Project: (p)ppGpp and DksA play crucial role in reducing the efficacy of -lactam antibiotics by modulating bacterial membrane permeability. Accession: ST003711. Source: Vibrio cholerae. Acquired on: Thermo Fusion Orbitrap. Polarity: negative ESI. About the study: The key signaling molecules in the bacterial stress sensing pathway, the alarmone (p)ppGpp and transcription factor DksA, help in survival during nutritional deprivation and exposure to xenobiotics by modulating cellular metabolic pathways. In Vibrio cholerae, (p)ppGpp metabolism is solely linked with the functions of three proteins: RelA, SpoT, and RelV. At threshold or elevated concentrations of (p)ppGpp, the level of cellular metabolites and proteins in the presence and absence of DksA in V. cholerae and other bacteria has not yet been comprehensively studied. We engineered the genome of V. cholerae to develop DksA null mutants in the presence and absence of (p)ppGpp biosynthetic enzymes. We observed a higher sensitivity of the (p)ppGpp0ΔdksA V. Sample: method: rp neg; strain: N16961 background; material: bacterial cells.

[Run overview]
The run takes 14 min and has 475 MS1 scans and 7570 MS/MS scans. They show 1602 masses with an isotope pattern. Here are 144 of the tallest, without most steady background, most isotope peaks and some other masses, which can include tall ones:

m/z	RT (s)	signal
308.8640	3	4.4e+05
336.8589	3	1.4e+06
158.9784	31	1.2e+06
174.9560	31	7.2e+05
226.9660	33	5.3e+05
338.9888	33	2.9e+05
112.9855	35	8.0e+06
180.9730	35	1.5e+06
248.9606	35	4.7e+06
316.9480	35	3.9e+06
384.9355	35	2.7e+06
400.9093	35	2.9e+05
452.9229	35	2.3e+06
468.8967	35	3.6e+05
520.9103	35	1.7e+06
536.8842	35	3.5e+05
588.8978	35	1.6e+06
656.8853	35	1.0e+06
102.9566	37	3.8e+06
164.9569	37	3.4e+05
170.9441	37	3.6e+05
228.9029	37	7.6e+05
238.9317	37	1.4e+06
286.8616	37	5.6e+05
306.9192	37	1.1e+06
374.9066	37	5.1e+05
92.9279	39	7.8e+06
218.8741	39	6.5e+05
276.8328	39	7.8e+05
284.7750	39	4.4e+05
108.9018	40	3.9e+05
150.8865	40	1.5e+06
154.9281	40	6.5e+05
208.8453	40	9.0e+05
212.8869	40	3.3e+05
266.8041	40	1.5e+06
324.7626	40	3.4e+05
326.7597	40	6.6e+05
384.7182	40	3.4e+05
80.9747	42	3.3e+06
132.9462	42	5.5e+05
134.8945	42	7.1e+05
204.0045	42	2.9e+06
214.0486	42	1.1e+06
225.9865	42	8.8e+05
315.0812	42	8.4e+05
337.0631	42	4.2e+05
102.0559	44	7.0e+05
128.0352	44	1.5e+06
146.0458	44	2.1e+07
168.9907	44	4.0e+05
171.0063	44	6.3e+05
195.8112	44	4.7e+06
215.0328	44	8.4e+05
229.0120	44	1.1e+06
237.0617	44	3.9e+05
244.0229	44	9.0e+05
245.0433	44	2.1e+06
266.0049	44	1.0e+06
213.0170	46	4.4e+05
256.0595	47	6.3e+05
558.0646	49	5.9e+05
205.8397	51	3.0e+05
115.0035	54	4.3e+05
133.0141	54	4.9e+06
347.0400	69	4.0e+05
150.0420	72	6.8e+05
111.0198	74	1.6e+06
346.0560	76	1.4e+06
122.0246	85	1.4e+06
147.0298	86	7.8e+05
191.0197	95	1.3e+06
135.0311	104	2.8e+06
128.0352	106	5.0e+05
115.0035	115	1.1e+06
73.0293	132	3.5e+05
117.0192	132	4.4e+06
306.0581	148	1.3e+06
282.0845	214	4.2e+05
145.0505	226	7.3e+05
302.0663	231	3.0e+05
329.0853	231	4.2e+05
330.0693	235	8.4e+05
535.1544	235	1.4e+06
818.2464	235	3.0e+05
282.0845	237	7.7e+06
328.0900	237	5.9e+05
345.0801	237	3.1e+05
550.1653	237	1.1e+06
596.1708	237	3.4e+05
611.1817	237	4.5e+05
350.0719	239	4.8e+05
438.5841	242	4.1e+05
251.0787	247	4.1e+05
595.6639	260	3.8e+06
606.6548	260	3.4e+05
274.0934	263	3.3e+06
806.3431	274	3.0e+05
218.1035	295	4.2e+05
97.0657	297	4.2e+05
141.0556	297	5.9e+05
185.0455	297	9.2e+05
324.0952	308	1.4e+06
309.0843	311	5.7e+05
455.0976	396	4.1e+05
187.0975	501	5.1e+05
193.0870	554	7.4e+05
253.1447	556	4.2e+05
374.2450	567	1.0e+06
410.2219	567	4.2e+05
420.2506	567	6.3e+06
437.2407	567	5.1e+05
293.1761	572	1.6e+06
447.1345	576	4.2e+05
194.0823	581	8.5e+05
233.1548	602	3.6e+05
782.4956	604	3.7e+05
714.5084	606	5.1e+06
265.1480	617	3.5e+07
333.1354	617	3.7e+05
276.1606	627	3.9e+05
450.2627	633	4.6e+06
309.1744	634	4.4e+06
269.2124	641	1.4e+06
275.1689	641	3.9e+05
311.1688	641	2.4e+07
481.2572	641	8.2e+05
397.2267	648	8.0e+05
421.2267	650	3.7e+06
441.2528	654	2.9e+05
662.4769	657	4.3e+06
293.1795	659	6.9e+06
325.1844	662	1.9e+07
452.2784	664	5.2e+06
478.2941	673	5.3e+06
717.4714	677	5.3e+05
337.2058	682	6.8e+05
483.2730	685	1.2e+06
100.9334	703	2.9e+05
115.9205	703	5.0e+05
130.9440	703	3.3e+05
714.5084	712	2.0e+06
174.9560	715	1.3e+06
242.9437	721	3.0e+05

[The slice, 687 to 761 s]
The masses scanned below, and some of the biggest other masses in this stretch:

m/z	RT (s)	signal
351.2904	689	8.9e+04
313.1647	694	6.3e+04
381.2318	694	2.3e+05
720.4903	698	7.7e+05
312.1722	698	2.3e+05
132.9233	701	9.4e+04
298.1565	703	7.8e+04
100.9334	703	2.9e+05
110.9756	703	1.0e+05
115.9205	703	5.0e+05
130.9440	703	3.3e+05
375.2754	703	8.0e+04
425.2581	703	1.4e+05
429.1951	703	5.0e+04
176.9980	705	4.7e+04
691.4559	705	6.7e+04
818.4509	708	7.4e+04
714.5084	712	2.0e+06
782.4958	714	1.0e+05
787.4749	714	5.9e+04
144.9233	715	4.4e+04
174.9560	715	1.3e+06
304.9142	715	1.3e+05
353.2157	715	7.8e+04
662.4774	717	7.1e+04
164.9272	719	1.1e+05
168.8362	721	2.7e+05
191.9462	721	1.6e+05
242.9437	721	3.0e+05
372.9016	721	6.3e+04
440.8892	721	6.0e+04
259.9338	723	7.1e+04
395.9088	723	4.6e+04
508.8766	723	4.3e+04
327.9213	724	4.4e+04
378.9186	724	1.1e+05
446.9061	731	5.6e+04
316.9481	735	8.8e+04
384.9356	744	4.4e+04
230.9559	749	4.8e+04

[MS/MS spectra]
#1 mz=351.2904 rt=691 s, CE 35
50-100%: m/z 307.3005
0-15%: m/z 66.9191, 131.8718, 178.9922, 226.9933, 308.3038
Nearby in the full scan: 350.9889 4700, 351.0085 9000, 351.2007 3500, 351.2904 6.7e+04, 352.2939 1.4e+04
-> Composition C22H39O3-; not identified further. Confidence 0.98.
Peak assignments: 307.3005 C21H39O- loss of CO2

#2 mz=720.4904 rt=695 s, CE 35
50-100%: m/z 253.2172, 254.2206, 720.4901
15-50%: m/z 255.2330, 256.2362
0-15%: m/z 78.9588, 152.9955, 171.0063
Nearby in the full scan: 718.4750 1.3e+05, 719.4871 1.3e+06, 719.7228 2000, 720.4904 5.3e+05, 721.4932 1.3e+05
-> Ion formula probably C38H72O10P-.

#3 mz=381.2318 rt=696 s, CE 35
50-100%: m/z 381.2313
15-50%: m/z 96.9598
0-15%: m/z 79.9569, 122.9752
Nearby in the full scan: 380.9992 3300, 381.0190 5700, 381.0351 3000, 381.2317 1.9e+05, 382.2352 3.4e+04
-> [M-H]- of C18H38O6S; a weak lead is 2-(2-tetradecoxyethoxy)ethyl hydrogen sulfate, CCCCCCCCCCCCCCOCCOCCOS(=O)(=O)O or something close to it. Confidence 0.60.
Peak assignments: 96.9598 HO4S-; 122.9752 C2H3O4S-; 381.2313 C18H37O6S- precursor

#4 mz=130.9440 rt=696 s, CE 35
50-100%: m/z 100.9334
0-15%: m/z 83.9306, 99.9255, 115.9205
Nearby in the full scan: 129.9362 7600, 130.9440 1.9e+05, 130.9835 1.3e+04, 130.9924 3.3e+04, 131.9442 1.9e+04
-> Likely inorganic or metal-containing ion. Confidence 0.80.

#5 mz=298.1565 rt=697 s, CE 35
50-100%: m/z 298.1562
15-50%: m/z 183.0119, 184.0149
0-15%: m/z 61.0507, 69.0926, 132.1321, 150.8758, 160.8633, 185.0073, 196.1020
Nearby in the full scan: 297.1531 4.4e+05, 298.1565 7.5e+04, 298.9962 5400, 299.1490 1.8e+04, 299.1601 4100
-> C16H25O3S-; most likely C16H26O3S as [M-H]-. No structure assigned. Confidence 0.93. Likely class: Benzene and substituted derivatives. What was isolated is the M+1 isotope of that ion.

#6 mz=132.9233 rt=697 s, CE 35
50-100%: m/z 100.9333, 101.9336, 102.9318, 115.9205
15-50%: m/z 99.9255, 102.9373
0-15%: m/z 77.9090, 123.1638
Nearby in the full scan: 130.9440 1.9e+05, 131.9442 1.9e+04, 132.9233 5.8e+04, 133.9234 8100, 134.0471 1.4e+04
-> Likely inorganic or metal-containing ion. Confidence 0.80.

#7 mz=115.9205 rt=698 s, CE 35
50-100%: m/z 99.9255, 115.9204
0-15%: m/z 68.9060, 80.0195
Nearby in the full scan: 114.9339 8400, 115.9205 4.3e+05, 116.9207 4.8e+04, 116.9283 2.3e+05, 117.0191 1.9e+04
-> Likely inorganic or metal-containing ion. A better scan would help confirm this. Confidence 0.78.

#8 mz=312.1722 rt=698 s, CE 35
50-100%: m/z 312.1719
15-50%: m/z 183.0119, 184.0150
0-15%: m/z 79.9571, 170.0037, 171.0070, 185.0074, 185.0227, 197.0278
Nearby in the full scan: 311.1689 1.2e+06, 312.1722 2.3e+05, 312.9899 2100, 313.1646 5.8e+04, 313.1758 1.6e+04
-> C17H27O3S-; most likely C17H28O3S as [M-H]-. No structure assigned. What was isolated is the M+1 isotope of that ion. Confidence 0.93.

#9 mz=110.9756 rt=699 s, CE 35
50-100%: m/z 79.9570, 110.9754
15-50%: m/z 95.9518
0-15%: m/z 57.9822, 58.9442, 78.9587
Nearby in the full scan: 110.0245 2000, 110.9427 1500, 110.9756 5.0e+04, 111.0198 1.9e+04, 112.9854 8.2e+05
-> Likely magnesium adduct ion: MgC3H3OS-. Confidence 0.68.

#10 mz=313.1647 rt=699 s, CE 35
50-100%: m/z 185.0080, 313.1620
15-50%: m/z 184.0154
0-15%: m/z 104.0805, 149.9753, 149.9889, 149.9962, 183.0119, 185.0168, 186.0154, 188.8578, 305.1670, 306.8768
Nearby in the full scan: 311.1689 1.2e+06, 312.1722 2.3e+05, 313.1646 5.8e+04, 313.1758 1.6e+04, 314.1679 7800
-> Ion formula probably C17H27O3S-. What was isolated is the M+2 isotope of that ion.

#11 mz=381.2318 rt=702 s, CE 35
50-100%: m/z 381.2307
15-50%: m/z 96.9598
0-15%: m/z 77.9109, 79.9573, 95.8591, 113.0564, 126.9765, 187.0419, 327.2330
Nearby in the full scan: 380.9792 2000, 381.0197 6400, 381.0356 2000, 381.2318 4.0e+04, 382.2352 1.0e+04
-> [M-H]- of C18H38O6S; a weak lead is 2-(2-tetradecoxyethoxy)ethyl hydrogen sulfate, CCCCCCCCCCCCCCOCCOCCOS(=O)(=O)O or something close to it. Confidence 0.54. Likely class: Organic sulfuric acids and derivatives. A better scan would help confirm this.
Peak assignments: 96.9598 HO4S-; 381.2307 C18H37O6S- precursor

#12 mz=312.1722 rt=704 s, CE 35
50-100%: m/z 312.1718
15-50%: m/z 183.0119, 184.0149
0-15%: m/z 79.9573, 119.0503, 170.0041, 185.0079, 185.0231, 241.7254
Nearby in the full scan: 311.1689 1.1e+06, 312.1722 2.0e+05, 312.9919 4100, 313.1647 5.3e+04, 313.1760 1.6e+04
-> C17H27O3S-; most likely C17H28O3S as [M-H]-. No structure assigned. Confidence 0.93. Likely class: Benzene and substituted derivatives. What was isolated is the M+1 isotope of that ion.

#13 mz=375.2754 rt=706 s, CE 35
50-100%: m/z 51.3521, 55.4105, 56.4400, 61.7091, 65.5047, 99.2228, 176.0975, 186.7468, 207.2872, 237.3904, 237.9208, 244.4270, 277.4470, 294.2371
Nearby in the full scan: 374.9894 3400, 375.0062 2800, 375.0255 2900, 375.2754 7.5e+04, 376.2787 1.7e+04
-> Ion formula probably C20H39O6-. Some main peaks are unassigned, so the spectrum may be mixed.

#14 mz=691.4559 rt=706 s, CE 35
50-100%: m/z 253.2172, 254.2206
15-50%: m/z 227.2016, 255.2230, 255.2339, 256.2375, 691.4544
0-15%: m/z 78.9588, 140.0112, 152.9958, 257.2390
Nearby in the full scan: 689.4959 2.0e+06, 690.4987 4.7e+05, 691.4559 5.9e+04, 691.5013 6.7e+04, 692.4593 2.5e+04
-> Composition C36H68O10P-; not identified further. The spectrum may be mixed.

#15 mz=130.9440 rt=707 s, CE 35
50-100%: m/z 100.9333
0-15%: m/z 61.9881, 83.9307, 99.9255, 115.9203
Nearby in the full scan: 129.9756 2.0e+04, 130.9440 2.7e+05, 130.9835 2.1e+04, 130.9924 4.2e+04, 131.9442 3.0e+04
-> Likely inorganic or metal-containing ion. Confidence 0.80.

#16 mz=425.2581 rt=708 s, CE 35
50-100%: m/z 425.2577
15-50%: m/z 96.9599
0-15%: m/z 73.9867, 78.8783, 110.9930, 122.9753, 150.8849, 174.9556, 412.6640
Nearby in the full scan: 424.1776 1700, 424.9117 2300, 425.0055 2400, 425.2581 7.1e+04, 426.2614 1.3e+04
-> C20H41O7S-; most likely C20H42O7S as [M-H]-. No structure assigned. Confidence 0.72.
Structure candidates for C20H42O7S [M-H]-, most likely first: 2-[2-(2-tetradecoxyethoxy)ethoxy]ethyl hydrogen sulfate, CCCCCCCCCCCCCCOCCOCCOCCOS(=O)(=O)O 0.43; not listed 0.57
Peak assignments: 96.9599 HO4S-; 122.9753 C2H3O4S-; 425.2577 C20H41O7S- precursor

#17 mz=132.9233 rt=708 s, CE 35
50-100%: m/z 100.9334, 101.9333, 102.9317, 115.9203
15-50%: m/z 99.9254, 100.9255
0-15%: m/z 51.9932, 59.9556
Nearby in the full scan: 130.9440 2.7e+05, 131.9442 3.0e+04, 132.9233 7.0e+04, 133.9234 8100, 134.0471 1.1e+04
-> Likely inorganic or metal-containing ion. Confidence 0.80.

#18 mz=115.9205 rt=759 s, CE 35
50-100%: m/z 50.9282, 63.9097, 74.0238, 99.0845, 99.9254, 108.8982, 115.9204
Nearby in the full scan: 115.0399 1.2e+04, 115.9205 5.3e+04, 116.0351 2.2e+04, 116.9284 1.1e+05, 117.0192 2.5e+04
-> Likely inorganic or metal-containing ion. Confidence 0.65.

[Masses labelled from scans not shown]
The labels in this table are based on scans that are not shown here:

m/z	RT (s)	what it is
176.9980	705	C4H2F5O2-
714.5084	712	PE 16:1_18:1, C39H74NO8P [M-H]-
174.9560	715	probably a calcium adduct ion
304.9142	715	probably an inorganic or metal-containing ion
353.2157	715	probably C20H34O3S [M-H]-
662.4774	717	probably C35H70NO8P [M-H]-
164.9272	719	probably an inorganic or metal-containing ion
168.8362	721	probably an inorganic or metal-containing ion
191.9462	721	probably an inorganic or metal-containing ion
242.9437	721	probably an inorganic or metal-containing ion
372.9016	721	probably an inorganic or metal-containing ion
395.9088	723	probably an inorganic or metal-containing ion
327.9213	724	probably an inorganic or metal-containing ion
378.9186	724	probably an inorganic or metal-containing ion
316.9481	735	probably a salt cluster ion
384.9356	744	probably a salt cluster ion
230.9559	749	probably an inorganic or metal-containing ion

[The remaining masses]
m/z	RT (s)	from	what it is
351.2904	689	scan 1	C22H39O3-
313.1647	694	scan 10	perhaps an isotope peak of C17H27O3S-
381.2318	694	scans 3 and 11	tentatively 2-(2-tetradecoxyethoxy)ethyl hydrogen sulfate or an isomer, C18H38O6S [M-H]-, usually a lab contaminant
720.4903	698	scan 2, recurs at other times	perhaps an isotope peak of C38H72O10P- (perhaps background, or a peak's tail)
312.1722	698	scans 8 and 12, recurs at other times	perhaps an isotope peak of C17H27O3S- (perhaps background, or a peak's tail)
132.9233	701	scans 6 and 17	probably an inorganic or metal-containing ion
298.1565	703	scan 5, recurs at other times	perhaps an isotope peak of C16H25O3S- (perhaps background, or a peak's tail)
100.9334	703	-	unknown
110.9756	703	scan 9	probably a magnesium adduct ion
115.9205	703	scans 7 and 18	probably an inorganic or metal-containing ion
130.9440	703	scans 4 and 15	probably an inorganic or metal-containing ion
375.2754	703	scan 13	tentatively C20H39O6- (the spectrum may be mixed)
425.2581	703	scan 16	probably C20H42O7S [M-H]-
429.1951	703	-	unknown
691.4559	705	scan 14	probably C36H68O10P- (the spectrum may be mixed)
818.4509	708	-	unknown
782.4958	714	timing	probably [M-H+HCOONa]- of the molecule that gives 714.5084 (PE 16:1_18:1)
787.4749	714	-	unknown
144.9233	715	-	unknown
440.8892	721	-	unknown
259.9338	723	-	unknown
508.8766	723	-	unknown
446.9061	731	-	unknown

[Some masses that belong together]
- At 712 s, 2 masses probably come from one molecule, PE 16:1_18:1 (C39H74NO8P): 714.5084 [M-H]- and 782.4958 [M-H+HCOONa]-.